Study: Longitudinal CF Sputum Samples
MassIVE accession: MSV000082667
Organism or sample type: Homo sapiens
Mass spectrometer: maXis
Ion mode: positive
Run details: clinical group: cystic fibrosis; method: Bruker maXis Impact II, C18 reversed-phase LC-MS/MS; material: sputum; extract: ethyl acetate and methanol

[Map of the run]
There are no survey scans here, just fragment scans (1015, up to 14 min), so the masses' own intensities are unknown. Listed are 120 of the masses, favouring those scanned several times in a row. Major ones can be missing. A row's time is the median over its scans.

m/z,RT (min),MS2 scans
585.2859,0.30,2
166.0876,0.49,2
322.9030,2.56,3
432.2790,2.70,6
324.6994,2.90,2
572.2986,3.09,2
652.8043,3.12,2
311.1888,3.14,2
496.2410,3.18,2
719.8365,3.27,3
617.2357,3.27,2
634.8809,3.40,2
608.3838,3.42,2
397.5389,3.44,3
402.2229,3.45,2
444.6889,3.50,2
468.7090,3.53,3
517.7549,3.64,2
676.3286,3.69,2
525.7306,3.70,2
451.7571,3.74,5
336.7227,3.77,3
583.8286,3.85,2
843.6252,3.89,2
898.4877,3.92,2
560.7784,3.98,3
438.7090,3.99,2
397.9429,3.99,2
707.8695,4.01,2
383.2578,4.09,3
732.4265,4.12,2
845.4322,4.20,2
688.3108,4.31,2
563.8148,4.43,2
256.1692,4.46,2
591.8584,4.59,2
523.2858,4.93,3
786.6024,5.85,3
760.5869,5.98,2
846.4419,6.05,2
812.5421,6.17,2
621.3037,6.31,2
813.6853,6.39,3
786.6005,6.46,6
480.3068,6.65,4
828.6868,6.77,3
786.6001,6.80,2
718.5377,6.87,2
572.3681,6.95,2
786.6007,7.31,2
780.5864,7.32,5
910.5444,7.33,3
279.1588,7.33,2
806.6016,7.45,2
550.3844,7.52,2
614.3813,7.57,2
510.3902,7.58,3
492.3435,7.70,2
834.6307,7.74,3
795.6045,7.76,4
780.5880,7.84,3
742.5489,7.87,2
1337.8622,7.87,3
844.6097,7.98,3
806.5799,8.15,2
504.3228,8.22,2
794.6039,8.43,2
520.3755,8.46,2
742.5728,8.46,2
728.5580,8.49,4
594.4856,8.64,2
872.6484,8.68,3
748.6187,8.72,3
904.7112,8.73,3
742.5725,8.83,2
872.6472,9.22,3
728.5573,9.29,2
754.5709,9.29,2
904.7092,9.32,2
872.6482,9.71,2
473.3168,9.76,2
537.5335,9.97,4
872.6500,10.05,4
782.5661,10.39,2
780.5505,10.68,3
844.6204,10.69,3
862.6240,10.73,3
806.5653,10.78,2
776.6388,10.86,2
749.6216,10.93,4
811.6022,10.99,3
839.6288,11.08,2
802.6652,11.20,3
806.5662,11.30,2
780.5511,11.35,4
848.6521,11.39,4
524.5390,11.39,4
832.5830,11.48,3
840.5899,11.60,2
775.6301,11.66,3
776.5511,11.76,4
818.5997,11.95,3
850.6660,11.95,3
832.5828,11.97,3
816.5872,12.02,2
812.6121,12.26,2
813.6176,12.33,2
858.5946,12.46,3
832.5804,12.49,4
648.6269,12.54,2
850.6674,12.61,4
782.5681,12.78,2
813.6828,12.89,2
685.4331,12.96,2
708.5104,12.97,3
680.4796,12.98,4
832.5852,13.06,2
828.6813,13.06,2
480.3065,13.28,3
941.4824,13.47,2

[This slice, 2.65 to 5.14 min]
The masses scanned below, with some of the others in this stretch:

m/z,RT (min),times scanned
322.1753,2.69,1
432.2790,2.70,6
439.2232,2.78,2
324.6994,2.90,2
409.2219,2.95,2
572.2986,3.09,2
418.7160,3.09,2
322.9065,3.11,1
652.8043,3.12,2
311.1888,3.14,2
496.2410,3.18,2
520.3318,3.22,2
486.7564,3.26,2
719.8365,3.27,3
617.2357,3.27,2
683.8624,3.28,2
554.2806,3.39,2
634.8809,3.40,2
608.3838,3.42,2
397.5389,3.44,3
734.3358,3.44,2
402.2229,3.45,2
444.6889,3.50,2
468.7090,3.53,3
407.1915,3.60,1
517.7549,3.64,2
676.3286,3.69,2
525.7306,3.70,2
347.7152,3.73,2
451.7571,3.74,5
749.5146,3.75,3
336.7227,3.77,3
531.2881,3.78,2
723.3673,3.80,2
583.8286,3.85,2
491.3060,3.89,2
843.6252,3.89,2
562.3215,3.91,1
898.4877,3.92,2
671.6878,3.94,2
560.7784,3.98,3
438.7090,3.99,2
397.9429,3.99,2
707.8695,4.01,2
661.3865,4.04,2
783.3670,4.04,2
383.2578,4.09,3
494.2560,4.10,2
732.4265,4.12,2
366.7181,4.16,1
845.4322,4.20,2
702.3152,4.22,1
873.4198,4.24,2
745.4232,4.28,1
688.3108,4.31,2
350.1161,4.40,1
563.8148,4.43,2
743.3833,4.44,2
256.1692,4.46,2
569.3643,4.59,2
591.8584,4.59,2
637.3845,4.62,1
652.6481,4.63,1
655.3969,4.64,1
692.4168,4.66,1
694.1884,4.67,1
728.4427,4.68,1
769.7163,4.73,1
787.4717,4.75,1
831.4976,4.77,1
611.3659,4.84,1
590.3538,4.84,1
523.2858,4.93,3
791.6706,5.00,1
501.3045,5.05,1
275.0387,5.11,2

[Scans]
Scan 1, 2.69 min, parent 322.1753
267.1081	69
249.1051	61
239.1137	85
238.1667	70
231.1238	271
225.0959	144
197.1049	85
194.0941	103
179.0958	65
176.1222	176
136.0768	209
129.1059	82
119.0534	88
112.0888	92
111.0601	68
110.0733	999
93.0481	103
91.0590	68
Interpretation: Best ion formula, uncertain: C16H24N3O4+. Estimated probability 0.59.
Peak formulas, by exact mass:
194.0941 C14H12N+
136.0768 C8H10NO+

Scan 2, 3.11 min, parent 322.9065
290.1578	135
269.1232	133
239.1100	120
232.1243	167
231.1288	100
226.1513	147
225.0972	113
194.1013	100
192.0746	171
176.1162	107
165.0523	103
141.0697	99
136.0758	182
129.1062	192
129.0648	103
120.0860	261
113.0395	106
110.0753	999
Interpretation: Unassigned.

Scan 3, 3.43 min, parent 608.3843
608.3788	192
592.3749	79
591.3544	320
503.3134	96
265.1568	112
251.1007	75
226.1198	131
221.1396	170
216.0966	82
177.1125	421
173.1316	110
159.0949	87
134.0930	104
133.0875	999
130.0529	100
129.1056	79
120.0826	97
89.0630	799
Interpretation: Composition C26H58NO14+; not identified further. Estimated probability 0.91. Likely class: Organooxygen compounds.
Peak formulas, by exact mass:
608.3788 precursor
591.3544 C26H55O14+ loss of NH3
265.1568 C19H21O+
221.1396 C10H21O5+
177.1125 C8H17O4+
173.1316 C13H17+

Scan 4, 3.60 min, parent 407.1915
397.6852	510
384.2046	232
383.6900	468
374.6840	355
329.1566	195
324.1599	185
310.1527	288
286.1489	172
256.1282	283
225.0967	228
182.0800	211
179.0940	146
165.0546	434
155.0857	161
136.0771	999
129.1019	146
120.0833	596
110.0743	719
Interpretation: Low-mass fragments fit 155.0857 C12H11+.

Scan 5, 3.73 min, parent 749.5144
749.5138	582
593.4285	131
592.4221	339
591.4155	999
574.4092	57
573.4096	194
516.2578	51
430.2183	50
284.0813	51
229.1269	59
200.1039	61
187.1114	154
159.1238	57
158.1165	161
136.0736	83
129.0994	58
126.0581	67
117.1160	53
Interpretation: Best ion formula, uncertain: C38H73N2O12+. Estimated probability 0.68.
Peak formulas, by exact mass:
749.5138 precursor
593.4285 C31H61O10+
591.4155 C30H59N2O9+
187.1114 C13H15O+
158.1165 C8H16NO2+

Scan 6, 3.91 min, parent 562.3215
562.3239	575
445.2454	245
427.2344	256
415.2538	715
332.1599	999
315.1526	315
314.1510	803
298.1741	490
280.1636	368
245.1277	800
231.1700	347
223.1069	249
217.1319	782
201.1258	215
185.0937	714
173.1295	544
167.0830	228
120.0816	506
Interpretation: C28H44N5O7+; most likely C28H43N5O7 as [M+H]+. No structure assigned. Estimated probability 0.96. Likely class: Polypeptides.
Peak formulas, by exact mass:
562.3239 precursor
445.2454 C23H33N4O5+
427.2344 C23H31N4O4+
415.2538 C19H35N4O6+
332.1599 C17H22N3O4+
314.1510 C17H20N3O3+
280.1636 C14H22N3O3+
245.1277 C14H17N2O2+
231.1700 C11H23N2O3+
223.1069 C11H15N2O3+
217.1319 C13H17N2O+
201.1258 C14H17O+
173.1295 C8H17N2O2+
120.0816 C8H10N+
Possible structures for C28H43N5O7 [M+H]+ (probability):
CCC(C)C(NC(=O)C(CO)NC(=O)C1CCCN1C(=O)C(N)Cc1ccccc1)C(=O)NC(C(=O)O)C(C)C (in silico) (0.07)
CC(C)CC(NC(=O)C(CO)NC(=O)C1CCCN1C(=O)C(N)Cc1ccccc1)C(=O)NC(C(=O)O)C(C)C (in silico) (0.05)
none of these (0.88)

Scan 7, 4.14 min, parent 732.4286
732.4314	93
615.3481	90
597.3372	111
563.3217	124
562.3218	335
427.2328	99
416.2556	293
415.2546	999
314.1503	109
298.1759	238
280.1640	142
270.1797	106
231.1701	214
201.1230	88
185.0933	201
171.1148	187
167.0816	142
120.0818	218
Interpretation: C36H58N7O9+; most likely C36H57N7O9 as [M+H]+. No structure assigned. Estimated probability 0.91.
Peak formulas, by exact mass:
732.4314 precursor
280.1640 C14H22N3O3+
270.1797 C13H24N3O3+
231.1701 C11H23N2O3+
201.1230 C9H17N2O3+
185.0933 C8H13N2O3+
171.1148 C13H15+
167.0816 C8H11N2O2+
120.0818 C8H10N+

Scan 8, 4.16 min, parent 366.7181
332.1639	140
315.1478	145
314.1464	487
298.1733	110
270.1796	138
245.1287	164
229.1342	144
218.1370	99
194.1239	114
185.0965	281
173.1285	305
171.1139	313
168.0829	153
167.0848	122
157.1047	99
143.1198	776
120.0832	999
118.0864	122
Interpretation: Low-mass fragments fit 118.0864 C5H12NO2+.

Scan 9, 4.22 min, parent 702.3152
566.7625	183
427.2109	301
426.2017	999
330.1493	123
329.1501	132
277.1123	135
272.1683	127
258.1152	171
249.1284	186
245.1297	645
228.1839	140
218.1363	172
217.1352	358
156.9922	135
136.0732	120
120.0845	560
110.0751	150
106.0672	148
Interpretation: Formula candidates: C40H46F2N3O4S+, score 0.84. The first would be C40H45F2N3O4S as [M+H]+.

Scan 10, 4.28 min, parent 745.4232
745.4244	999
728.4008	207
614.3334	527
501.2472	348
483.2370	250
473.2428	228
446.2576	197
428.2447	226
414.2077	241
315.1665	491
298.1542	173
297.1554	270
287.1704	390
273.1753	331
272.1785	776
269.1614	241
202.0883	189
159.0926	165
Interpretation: C36H57N8O9+; most likely C36H56N8O9 as [M+H]+. No structure assigned. Estimated probability 0.90. Likely class: Polypeptides.
Peak formulas, by exact mass:
745.4244 precursor
728.4008 C36H54N7O9+ loss of NH3
473.2428 C18H33N8O7+
298.1542 C17H20N3O2+
273.1753 C9H21N8O2+
159.0926 C10H11N2+

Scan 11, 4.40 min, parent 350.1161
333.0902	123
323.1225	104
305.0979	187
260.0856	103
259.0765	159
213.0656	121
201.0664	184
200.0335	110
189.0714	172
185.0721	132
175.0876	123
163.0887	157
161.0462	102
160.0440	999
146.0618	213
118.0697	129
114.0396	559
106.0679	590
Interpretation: Composition C16H20N3O4S+; not identified further. Estimated probability 1.00. Likely class: Lactams.
Peak formulas, by exact mass:
333.0902 C16H17N2O4S+ loss of NH3
260.0856 C13H14N3OS+ loss of C3H6O3
213.0656 C12H9N2O2+
201.0664 C11H9N2O2+
200.0335 C11H6NO3+
189.0714 C12H13S+
175.0876 C10H11N2O+
163.0887 C6H15N2OS+
146.0618 C6H12NOS+
106.0679 C4H12NS+

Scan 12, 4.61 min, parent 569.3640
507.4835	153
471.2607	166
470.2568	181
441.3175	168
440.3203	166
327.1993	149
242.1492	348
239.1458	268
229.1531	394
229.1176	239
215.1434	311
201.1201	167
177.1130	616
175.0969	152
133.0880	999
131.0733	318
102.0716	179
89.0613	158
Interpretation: Best ion formula, uncertain: C27H49N6O7+. A better scan would help confirm this. Estimated probability 0.80.
Peak formulas, by exact mass:
470.2568 C21H36N5O7+ loss of C6H13N
440.3203 C22H42N5O4+
242.1492 C11H20N3O3+
239.1458 C6H19N6O4+
229.1531 C11H21N2O3+
215.1434 C15H19O+

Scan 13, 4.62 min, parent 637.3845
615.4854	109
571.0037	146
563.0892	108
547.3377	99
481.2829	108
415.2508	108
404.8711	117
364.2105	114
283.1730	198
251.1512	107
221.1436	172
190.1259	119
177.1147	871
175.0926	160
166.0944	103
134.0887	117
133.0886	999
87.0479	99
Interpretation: Best ion formula, uncertain: C29H54N6NaO8+. This ion alone may not settle the call. Estimated probability 0.70.

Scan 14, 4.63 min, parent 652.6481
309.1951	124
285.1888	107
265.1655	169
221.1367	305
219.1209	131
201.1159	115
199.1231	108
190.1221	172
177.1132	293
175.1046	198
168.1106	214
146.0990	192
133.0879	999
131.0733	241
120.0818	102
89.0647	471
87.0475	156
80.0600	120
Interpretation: No confident match or formula.

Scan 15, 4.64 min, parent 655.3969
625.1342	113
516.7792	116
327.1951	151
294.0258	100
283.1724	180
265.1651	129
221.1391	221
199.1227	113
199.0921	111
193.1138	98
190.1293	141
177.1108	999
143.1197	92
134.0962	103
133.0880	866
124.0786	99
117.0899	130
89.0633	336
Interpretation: Low-mass fragments fit 134.0962 C9H12N+.

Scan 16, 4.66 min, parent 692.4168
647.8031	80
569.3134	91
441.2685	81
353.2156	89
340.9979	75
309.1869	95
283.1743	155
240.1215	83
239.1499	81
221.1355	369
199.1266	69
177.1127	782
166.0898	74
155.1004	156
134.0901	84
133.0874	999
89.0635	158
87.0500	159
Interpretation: Best ion formula, uncertain: C34H62NO13+. Estimated probability 0.52.
Peak formulas, by exact mass:
569.3134 C26H49O13+
441.2685 C20H41O10+
353.2156 C16H33O8+
309.1869 C21H25O2+
283.1743 C12H27O7+
240.1215 C12H18NO4+
239.1499 C10H23O6+
177.1127 C8H17O4+

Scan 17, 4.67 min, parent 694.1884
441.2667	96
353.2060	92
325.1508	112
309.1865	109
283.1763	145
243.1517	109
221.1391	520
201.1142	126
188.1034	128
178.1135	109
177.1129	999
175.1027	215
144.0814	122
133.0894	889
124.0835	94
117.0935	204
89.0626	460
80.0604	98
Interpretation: Low-mass fragments fit 144.0814 C10H10N+.

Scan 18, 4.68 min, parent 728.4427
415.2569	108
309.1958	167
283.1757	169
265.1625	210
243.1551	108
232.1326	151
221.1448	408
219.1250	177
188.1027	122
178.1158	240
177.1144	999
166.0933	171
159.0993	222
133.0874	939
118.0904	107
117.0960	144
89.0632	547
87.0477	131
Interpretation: Unknown.

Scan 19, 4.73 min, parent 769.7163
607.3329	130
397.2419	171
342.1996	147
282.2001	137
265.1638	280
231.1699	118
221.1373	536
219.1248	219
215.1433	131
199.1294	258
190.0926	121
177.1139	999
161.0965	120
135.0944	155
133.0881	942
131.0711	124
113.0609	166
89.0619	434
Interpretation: Low-mass fragments fit 113.0609 C6H9O2+.

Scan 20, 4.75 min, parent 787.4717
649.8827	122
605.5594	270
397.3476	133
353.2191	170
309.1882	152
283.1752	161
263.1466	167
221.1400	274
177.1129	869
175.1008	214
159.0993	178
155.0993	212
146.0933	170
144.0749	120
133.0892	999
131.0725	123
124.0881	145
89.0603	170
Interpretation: Best ion formula, uncertain: C39H63N8O9+. This spectrum alone may not be enough to confirm it. Estimated probability 0.63.
Peak formulas, by exact mass:
397.3476 C28H45O+

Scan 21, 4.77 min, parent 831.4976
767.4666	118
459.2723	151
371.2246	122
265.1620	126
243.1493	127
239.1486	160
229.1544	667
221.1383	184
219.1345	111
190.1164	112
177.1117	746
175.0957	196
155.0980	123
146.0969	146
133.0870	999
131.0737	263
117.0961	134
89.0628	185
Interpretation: Low-mass fragments fit 146.0969 C10H12N+.

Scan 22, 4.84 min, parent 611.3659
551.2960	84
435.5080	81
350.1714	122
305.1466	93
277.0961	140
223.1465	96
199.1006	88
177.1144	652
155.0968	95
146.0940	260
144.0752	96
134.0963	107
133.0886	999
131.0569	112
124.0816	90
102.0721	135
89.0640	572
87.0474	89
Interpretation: Low-mass fragments fit 144.0752 C5H10N3O2+, 134.0963 C9H12N+.

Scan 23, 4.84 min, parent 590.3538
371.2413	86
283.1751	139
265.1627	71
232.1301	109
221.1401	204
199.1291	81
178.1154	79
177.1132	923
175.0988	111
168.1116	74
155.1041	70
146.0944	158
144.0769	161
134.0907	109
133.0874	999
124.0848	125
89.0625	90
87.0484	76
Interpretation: Best ion formula, uncertain: C29H52NO11+. This spectrum alone may not be enough to confirm it. Estimated probability 0.66.
Peak formulas, by exact mass:
371.2413 C20H35O6+
283.1751 C12H27O7+
265.1627 C12H25O6+
177.1132 C8H17O4+

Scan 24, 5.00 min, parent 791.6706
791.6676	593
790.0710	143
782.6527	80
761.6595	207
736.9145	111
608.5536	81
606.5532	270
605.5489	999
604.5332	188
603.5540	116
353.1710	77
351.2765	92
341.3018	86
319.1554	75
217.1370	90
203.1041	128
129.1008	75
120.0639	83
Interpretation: Losses from the precursor: CH2O to 761.6595. Low-mass fragments fit 120.0639 C4H10NO3+.

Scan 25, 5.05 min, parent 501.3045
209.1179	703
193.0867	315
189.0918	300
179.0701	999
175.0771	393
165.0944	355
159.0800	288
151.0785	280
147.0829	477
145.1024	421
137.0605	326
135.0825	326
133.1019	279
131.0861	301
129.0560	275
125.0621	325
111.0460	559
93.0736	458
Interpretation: [M+H]+ of C26H44O9; best candidate, uncertain: Mupirocin, CC(=CC(=O)OCCCCCCCCC(=O)O)CC1OCC(CC2OC2C(C)C(C)O)C(O)C1O.

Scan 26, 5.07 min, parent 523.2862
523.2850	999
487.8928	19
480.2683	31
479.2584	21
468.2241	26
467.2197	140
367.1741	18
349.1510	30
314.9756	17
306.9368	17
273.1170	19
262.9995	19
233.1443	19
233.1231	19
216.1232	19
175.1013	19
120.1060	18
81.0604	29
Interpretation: Best ion formula, uncertain: C26H44NaO9+. Estimated probability 0.68.
Peak formulas, by exact mass:
523.2850 precursor
467.2197 C22H36NaO9+ loss of C4H8
349.1510 C15H25O9+
273.1170 C9H21O9+

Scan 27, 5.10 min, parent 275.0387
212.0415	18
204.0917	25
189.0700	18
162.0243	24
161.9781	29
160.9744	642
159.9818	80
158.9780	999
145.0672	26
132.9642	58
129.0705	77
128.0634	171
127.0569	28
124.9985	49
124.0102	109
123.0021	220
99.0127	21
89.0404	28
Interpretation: Best ion formula, uncertain: C16H13Cl2+. This ion alone may not settle the call. Much of the strong signal is not assigned to this ion.

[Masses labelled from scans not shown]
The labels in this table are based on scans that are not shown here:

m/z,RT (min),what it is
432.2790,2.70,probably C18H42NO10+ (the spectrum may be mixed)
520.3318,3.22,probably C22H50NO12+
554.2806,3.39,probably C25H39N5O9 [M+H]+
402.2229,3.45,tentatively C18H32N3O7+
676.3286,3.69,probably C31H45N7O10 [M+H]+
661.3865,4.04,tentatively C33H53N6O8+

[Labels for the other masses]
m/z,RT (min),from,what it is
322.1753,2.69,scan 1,tentatively C16H24N3O4+
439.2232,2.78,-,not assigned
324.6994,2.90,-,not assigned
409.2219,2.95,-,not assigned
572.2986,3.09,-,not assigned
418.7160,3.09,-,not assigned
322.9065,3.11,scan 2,not assigned
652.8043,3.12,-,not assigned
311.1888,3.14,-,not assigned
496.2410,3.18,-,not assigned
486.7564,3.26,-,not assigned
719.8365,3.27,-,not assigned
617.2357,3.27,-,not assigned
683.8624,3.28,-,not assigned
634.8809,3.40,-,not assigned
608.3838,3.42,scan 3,C26H58NO14+
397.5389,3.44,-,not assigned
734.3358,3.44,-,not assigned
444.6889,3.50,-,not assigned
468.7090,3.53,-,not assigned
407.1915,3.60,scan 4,not assigned
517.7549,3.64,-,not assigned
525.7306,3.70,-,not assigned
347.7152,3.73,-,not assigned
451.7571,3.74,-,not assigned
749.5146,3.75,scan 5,tentatively C38H73N2O12+
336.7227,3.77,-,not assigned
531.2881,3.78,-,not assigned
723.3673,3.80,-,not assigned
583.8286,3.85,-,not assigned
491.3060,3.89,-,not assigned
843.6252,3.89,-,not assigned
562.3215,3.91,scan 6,probably C28H43N5O7 [M+H]+
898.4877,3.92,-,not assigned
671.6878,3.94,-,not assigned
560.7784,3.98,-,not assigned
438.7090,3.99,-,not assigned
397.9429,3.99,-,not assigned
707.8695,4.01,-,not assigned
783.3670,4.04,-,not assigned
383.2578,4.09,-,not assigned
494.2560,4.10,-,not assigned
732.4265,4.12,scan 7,probably C36H57N7O9 [M+H]+
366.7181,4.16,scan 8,not assigned
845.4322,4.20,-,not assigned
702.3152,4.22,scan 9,not assigned
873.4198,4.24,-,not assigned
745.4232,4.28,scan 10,probably C36H56N8O9 [M+H]+
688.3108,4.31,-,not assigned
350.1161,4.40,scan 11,C16H20N3O4S+
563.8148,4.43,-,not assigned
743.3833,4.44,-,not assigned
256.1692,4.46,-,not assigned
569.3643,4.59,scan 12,tentatively C27H49N6O7+
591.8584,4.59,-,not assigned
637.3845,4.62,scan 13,tentatively C29H54N6NaO8+
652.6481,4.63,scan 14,not assigned
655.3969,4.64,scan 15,not assigned
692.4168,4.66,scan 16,tentatively C34H62NO13+
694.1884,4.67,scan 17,not assigned
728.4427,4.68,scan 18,not assigned
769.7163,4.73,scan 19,not assigned
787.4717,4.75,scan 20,tentatively C39H63N8O9+
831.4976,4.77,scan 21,not assigned
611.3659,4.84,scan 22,not assigned
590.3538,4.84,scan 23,tentatively C29H52NO11+
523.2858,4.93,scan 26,tentatively C26H44NaO9+
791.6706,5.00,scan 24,not assigned
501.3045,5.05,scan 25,"tentatively Mupirocin, C26H44O9 [M+H]+"
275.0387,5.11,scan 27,tentatively C16H13Cl2+ (the spectrum may be mixed)